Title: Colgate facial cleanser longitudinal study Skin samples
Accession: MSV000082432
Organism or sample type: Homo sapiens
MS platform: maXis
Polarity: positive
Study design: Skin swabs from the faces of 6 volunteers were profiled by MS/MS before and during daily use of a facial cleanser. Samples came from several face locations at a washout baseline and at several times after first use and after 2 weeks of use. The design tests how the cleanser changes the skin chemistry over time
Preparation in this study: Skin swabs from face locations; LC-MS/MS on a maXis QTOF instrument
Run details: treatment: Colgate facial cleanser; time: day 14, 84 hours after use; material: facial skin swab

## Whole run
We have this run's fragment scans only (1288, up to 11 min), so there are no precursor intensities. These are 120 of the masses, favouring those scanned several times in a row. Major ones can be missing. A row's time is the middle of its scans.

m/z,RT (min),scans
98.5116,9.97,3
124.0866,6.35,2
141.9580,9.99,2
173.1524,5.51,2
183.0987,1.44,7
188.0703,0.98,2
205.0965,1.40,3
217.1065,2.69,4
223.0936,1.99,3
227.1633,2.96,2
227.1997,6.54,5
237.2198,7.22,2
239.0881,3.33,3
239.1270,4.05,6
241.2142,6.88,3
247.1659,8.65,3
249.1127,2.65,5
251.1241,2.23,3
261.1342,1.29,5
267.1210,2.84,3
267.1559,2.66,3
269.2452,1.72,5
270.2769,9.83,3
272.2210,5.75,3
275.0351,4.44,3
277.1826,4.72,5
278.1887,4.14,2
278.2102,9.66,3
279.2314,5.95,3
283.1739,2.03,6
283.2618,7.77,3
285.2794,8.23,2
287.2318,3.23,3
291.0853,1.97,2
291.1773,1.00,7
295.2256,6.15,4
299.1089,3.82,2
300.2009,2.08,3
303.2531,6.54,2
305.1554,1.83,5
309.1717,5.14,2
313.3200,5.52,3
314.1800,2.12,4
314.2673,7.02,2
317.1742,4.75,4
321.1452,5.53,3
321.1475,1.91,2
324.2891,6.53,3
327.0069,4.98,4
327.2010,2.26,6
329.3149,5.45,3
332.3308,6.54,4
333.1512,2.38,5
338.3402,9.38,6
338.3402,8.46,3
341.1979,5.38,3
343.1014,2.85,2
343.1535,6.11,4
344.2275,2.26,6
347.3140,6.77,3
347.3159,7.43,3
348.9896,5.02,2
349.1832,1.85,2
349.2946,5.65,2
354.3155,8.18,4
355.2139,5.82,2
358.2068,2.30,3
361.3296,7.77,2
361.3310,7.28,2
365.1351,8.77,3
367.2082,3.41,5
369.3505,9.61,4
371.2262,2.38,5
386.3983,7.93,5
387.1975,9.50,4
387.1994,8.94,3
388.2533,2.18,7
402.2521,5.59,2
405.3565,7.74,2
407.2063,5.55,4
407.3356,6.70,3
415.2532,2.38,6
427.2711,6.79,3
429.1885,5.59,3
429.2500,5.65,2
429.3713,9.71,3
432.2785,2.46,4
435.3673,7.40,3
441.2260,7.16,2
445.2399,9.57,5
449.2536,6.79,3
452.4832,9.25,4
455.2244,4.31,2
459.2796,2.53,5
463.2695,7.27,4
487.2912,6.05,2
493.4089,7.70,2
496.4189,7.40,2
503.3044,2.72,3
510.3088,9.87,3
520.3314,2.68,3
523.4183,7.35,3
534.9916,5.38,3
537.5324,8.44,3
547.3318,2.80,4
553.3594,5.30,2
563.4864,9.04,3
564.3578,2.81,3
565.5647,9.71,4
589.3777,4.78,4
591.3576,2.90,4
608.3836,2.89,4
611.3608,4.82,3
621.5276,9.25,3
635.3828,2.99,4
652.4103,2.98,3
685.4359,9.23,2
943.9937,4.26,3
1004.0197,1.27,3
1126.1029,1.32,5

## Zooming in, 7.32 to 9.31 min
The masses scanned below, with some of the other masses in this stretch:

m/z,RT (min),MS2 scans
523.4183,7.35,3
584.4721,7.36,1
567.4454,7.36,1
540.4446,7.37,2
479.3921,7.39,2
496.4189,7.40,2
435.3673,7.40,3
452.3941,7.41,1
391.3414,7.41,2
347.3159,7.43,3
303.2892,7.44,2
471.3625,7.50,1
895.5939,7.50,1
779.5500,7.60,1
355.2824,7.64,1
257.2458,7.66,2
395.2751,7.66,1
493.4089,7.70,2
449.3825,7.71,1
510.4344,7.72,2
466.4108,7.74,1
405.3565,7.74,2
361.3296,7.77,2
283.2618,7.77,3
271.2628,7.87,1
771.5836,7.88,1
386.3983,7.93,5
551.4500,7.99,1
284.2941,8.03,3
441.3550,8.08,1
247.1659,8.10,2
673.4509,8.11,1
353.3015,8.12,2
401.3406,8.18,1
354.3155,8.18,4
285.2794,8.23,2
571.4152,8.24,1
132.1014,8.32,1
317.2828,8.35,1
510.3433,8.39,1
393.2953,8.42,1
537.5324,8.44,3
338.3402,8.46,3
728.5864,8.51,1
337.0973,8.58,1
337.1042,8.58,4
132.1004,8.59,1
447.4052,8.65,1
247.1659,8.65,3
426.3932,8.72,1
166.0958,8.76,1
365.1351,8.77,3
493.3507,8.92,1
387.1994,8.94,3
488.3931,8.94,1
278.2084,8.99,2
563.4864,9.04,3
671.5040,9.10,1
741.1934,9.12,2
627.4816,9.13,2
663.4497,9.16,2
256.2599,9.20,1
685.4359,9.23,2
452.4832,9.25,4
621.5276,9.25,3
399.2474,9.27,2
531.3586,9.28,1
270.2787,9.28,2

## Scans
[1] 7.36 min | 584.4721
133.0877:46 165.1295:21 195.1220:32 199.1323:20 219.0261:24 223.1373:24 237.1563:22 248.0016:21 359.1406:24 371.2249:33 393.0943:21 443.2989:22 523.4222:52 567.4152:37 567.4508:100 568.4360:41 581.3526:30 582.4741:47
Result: Ion formula probably C30H66NO9+.

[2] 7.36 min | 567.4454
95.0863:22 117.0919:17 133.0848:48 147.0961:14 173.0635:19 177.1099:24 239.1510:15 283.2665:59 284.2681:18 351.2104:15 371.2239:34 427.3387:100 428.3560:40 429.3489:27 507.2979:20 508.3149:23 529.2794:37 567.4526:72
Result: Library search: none. Formula: undetermined. By mass alone: 117.0919 C6H13O2+, 95.0863 C7H11+.

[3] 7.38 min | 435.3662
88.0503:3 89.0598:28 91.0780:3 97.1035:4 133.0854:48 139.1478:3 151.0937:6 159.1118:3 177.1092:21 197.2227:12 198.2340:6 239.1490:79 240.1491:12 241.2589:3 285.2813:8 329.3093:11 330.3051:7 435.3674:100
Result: C24H51O6+; most likely C24H50O6 as [M+H]+. No structure assigned. A better scan would help confirm this.
Peak assignments: 239.1490: C10H23O6+ | 435.3674: C24H51O6+ (precursor)
Candidates for C24H50O6 [M+H]+, with the chance of each: 0.31 CCCCCCCCCCCCCCOCCOCCOCCOCCOCCO | 0.13 CCCCCCCCOCCOCCOCCOCCOCCOCCCCCC | 0.04 CCCCCCCOCCOCCOCCOCCOCCOCCCCCCC | 0.52 something else

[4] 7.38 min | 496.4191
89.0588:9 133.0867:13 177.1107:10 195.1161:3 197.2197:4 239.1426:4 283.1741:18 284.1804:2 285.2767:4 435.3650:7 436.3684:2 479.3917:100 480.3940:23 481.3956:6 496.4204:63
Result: Tentatively 3,6,9,12,15,18-Hexaoxadotriacontan-1-ol, CCCCCCCCCCCCCCOCCOCCOCCOCCOCCOCCO or a related isomer (C26H54O7, [M+NH4]+).
Peak assignments: 283.1741: C12H27O7+ | 435.3650: C24H51O6+ loss of C2H7NO | 479.3917: C26H55O7+ loss of NH3 | 496.4204: C26H58NO7+ (precursor)

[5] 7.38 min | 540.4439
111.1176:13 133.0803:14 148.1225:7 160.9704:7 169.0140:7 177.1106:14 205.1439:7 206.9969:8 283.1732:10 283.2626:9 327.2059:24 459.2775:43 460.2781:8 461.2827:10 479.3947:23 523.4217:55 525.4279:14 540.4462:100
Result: Ion formula probably C28H62NO8+. A better scan would help confirm this.

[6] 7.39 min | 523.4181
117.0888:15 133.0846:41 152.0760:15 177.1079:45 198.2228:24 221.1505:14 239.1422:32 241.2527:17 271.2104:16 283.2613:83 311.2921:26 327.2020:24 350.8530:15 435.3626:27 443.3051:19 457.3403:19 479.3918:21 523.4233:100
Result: Ion formula probably C28H59O8+.

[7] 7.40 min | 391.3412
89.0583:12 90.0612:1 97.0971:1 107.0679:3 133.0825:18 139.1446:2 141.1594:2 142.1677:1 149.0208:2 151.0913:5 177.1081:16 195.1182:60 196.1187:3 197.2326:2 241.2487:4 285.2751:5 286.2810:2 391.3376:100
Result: Composition C22H47O5+; not identified further. A better scan would help confirm this.

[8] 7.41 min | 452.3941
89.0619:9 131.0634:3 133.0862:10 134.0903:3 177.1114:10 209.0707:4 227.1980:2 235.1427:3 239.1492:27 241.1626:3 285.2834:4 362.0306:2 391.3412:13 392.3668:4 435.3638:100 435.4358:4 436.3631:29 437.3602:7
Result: Elutes with scan 3, and together they fit one molecule, C24H50O6, as [M+H]+ there and [M+NH4]+ here. That would make the ion C24H54NO6+.
Peak assignments: 239.1492: C10H23O6+ | 391.3412: C22H47O5+ loss of C2H7NO | 435.3638: C24H51O6+ loss of NH3 | 436.3631: C23H50NO6+ loss of CH4

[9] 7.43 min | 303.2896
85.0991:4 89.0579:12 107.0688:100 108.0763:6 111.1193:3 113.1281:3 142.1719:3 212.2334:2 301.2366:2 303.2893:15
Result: C18H39O3+; most likely C18H38O3 as [M+H]+. No structure assigned. A better scan would help confirm this.
Peak assignments: 107.0688: C4H11O3+ | 303.2893: C18H39O3+ (precursor)
Candidates for C18H38O3 [M+H]+, with the chance of each: 0.41 2-(2-tetradecoxyethoxy)ethanol, CCCCCCCCCCCCCCOCCOCCO | 0.59 something else

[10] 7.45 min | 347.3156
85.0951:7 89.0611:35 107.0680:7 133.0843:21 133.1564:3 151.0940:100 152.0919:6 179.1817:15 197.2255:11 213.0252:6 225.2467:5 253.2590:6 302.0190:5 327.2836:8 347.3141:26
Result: Composition C20H43O4+; not identified further. A better scan would help confirm this. Some main peaks are unassigned, so the spectrum may be mixed.

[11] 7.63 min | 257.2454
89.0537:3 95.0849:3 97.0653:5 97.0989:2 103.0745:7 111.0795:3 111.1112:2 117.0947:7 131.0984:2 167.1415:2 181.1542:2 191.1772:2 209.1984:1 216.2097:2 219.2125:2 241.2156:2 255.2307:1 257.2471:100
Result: C16H33O2+; most likely C16H32O2 as [M+H]+. No structure assigned.

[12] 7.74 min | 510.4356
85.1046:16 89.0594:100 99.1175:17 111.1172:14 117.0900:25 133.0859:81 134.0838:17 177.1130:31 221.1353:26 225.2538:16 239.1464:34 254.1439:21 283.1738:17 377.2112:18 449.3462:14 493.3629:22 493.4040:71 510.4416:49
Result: Ion formula probably C27H60NO7+.

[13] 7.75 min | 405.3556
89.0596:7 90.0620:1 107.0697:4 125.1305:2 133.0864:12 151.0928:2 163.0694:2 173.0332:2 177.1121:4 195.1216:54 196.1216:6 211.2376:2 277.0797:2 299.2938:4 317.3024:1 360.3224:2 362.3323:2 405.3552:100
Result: Tentatively 2-[2-[2-(2-pentadecoxyethoxy)ethoxy]ethoxy]ethanol, CCCCCCCCCCCCCCCOCCOCCOCCOCCO or a related isomer (C23H48O5, [M+H]+).
Peak assignments: 107.0697: C4H11O3+ | 195.1216: C8H19O5+ | 299.2938: C19H39O2+ | 405.3552: C23H49O5+ (precursor)

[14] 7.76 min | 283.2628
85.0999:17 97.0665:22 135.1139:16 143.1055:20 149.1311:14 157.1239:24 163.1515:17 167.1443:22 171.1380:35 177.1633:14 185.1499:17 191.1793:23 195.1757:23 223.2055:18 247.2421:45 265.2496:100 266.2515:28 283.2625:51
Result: Composition C18H35O2+; not identified further. A better scan would help confirm this.

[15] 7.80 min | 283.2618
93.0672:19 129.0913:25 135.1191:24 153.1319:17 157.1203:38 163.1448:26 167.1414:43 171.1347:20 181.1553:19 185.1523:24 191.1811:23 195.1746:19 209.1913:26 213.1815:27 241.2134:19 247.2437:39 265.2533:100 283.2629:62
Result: Composition C18H35O2+; not identified further. Some main peaks are unassigned, so the spectrum may be mixed.

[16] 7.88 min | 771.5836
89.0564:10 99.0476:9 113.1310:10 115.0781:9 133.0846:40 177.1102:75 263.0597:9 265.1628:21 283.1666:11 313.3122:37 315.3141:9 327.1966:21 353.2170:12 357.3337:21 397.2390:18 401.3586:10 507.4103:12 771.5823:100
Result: Ion formula probably C40H83O13+.
Peak assignments: 113.1310: C8H17+ | 133.0846: C6H13O3+ | 263.0597: C6H15O11+ | 265.1628: C12H25O6+ | 283.1666: C19H23O2+ | 313.3122: C20H41O2+ | 327.1966: C21H27O3+ | 353.2170: C16H33O8+ | 357.3337: C22H45O3+ | 397.2390: C25H33O4+ | 401.3586: C24H49O4+ | 771.5823: C40H83O13+ (precursor)
Candidates for C40H82O13 [M+H]+, with the chance of each: 0.29 CCCCCCCCCCCCCCCCOCCOCCOCCOCCOCCOCCOCCOCCOCCOCCOCCOCCO | 0.04 CCCCCCCCC(CCCCCC)COCCOCCOCCOCCOCCOCCOCCOCCOCCOCCOCCOCCO | 0.03 CCCCCCCCCCCCC(CC)COCCOCCOCCOCCOCCOCCOCCOCCOCCOCCOCCOCCO | 0.03 CCCCCCCCOCCOCCOCCOCCOCCOCCOCCOCCOCCOCCOCCOCCOCCCCCCCC | 0.61 something else

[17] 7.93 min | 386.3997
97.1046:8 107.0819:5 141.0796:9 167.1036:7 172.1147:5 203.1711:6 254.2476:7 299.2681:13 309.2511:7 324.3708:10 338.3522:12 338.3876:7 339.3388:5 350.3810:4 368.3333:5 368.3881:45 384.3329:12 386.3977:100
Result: Ion formula probably C24H52NO2+.

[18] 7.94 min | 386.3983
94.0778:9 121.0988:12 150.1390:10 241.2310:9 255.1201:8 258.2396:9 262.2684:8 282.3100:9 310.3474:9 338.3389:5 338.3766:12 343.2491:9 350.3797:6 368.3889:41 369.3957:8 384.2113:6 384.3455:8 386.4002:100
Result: Ion formula probably C24H52NO2+.
Peak assignments: 310.3474: C21H44N+ loss of C3H8O2 | 338.3389: C22H44NO+ | 338.3766: C23H48N+ loss of CH4O2 | 350.3797: C24H48N+ loss of 2 H2O | 368.3889: C24H50NO+ loss of H2O | 386.4002: C24H52NO2+ (precursor)

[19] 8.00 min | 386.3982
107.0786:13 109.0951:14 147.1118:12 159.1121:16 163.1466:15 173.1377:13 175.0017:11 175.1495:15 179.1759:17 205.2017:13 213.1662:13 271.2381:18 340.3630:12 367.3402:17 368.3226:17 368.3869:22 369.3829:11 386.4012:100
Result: Ion formula probably C24H52NO2+.

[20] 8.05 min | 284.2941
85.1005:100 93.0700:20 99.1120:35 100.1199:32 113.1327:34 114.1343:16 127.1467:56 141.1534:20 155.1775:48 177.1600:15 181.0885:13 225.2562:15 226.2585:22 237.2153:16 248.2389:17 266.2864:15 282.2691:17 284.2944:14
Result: Composition C18H38NO+; not identified further. A better scan would help confirm this.

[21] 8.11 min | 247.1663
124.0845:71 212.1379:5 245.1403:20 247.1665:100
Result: Ion formula probably C12H19N6+. A better scan would help confirm this.

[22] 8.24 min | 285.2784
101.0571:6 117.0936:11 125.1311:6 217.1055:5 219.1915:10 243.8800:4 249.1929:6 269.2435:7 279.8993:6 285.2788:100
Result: Ion formula probably C18H37O2+.

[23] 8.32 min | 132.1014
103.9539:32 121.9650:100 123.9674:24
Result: Ion formula probably C6H14NO2+. A better scan would help confirm this. Some main peaks are unassigned, so the spectrum may be mixed.

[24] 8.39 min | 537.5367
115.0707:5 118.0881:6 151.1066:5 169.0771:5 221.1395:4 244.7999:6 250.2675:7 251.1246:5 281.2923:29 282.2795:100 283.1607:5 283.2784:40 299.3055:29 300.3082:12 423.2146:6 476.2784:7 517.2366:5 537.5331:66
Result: Tentatively N-[2-(hexadecanoylamino)ethyl]hexadecanamide, CCCCCCCCCCCCCCCC(=O)NCCNC(=O)CCCCCCCCCCCCCCC or a related isomer (C34H68N2O2, [M+H]+). A better scan would help confirm this.
Peak assignments: 281.2923: C18H37N2+ | 282.2795: C18H36NO+ | 299.3055: C18H39N2O+ | 537.5331: C34H69N2O2+ (precursor)

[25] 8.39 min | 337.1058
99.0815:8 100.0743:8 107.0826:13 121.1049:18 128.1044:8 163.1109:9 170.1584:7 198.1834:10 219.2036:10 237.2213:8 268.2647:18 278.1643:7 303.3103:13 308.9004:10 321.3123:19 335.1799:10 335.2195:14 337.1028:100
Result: Ion formula probably C18H18NaO5+. A better scan would help confirm this.

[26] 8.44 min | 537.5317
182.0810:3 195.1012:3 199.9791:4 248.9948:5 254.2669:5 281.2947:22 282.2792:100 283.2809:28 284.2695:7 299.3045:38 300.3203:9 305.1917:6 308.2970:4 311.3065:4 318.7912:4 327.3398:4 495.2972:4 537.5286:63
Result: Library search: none. Ranked ion formulas (unconfirmed): C34H69N2O2+ 0.16.

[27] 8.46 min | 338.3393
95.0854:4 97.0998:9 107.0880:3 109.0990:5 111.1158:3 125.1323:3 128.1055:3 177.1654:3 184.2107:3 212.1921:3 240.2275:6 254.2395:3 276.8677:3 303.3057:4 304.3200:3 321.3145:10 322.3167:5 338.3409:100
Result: Probably FA 22:1 amide, C22H43NO, as [M+H]+.

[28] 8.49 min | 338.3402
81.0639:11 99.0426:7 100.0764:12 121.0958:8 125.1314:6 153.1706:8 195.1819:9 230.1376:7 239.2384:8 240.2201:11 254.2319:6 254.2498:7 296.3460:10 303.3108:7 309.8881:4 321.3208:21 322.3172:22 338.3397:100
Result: Composition C22H44NO+; not identified further. A better scan would help confirm this.

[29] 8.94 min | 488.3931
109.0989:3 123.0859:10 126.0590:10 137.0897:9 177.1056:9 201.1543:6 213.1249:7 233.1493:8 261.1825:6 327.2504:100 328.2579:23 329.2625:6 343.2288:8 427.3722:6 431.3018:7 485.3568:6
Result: Ion formula probably C27H54NO6+.
Peak assignments: 261.1825: C17H25O2+ | 327.2504: C19H35O4+

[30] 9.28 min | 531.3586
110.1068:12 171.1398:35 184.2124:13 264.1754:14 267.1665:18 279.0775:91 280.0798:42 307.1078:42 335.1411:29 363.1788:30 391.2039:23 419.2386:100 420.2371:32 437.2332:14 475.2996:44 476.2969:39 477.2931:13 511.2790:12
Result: Ion formula probably C32H52O4P+. A better scan would help confirm this.

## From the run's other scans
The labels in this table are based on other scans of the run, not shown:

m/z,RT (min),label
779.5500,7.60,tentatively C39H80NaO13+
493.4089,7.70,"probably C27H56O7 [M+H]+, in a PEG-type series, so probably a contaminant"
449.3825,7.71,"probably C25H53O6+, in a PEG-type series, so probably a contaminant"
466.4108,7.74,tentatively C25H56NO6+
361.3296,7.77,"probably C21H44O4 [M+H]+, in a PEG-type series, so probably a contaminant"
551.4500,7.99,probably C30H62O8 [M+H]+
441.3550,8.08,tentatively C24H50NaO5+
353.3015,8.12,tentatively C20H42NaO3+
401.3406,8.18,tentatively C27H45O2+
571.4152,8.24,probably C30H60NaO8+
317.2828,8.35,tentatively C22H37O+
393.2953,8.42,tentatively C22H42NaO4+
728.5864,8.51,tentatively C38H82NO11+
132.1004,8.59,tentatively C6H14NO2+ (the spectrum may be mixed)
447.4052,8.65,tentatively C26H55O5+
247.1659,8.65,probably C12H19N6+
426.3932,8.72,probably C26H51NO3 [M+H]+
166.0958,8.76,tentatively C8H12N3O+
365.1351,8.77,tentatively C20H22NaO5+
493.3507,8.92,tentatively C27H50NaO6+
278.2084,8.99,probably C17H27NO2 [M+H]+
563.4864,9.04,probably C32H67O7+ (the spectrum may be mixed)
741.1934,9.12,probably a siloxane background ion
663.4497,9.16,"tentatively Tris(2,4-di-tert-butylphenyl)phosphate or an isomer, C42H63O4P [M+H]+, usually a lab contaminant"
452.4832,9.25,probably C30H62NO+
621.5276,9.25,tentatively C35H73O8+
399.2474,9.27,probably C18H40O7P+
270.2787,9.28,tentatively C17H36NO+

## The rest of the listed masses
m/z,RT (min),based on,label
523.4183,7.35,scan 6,"tentatively C28H59O8+, in a PEG-type series, so probably a contaminant"
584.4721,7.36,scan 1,"tentatively C30H66NO9+, in a PEG-type series, so probably a contaminant"
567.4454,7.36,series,"probably an ethoxylated polymer, one of a series 44.026 Da apart in neutral mass"
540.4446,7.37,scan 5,"tentatively C28H62NO8+, in a PEG-type series, so probably a contaminant"
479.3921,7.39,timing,"probably [M+H]+ of the molecule that gives 496.4189 (tentatively 3,6,9,12,15,18-Hexaoxadotriacontan-1-ol or an isomer), usually a lab contaminant"
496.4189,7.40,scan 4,"tentatively 3,6,9,12,15,18-Hexaoxadotriacontan-1-ol or an isomer, C26H54O7 [M+NH4]+, usually a lab contaminant"
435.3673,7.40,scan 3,"probably C24H50O6 [M+H]+, in a PEG-type series, so probably a contaminant"
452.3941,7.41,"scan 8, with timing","probably [M+NH4]+ of the molecule that gives 435.3673 (C24H50O6), in a PEG-type series, so probably a contaminant"
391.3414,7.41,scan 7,"probably C22H47O5+, in a PEG-type series, so probably a contaminant"
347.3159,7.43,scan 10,"probably C20H43O4+ (the spectrum may be mixed), in a PEG-type series, so probably a contaminant"
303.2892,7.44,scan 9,"probably C18H38O3 [M+H]+, in a PEG-type series, so probably a contaminant"
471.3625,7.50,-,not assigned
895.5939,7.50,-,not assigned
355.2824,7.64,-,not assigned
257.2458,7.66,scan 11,probably C16H32O2 [M+H]+
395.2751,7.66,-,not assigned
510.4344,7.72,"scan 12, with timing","probably [M+NH4]+ of the molecule that gives 493.4089 (C27H56O7), in a PEG-type series, so probably a contaminant"
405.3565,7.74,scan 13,"tentatively 2-[2-[2-(2-pentadecoxyethoxy)ethoxy]ethoxy]ethanol or an isomer, C23H48O5 [M+H]+, usually a lab contaminant"
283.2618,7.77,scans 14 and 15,probably C18H35O2+
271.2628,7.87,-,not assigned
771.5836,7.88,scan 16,tentatively C40H83O13+
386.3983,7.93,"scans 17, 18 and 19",tentatively C24H52NO2+
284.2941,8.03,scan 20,probably C18H38NO+
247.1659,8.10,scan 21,tentatively C12H19N6+
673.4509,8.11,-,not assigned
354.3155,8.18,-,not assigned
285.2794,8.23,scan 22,tentatively C18H37O2+
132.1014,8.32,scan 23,tentatively C6H14NO2+ (the spectrum may be mixed)
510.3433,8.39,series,"probably an ethoxylated polymer, one of a series 44.026 Da apart in neutral mass"
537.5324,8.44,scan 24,"tentatively N-[2-(hexadecanoylamino)ethyl]hexadecanamide or an isomer, C34H68N2O2 [M+H]+, usually a lab contaminant"
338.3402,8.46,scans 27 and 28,"likely FA 22:1 amide, C22H43NO [M+H]+, usually a lab contaminant"
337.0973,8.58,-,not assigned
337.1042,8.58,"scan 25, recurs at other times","tentatively C18H18NaO5+ (perhaps background, or a peak's tail)"
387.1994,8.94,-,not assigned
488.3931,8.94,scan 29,tentatively C27H54NO6+
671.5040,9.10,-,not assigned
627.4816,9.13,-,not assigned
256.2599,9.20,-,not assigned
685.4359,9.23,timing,"probably [M+Na]+ of the molecule that gives 663.4497 (tentatively Tris(2,4-di-tert-butylphenyl)phosphate or an isomer), usually a lab contaminant"
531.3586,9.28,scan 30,tentatively C32H52O4P+

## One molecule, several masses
- At 7.40 min, 2 masses probably come from one molecule, tentatively 3,6,9,12,15,18-Hexaoxadotriacontan-1-ol or an isomer (C26H54O7), usually a lab contaminant: 496.4189 [M+NH4]+ and 479.3921 [M+H]+.
- At 7.40 min, 2 masses probably come from one molecule, C24H50O6, in a PEG-type series, so probably a contaminant: 435.3673 [M+H]+ and 452.3941 [M+NH4]+.
- At 7.70 min, 2 masses probably come from one molecule, C27H56O7, in a PEG-type series, so probably a contaminant: 493.4089 [M+H]+ and 510.4344 [M+NH4]+.
- At 9.16 min, 2 masses probably come from one molecule, tentatively Tris(2,4-di-tert-butylphenyl)phosphate or an isomer (C42H63O4P), usually a lab contaminant: 663.4497 [M+H]+ and 685.4359 [M+Na]+.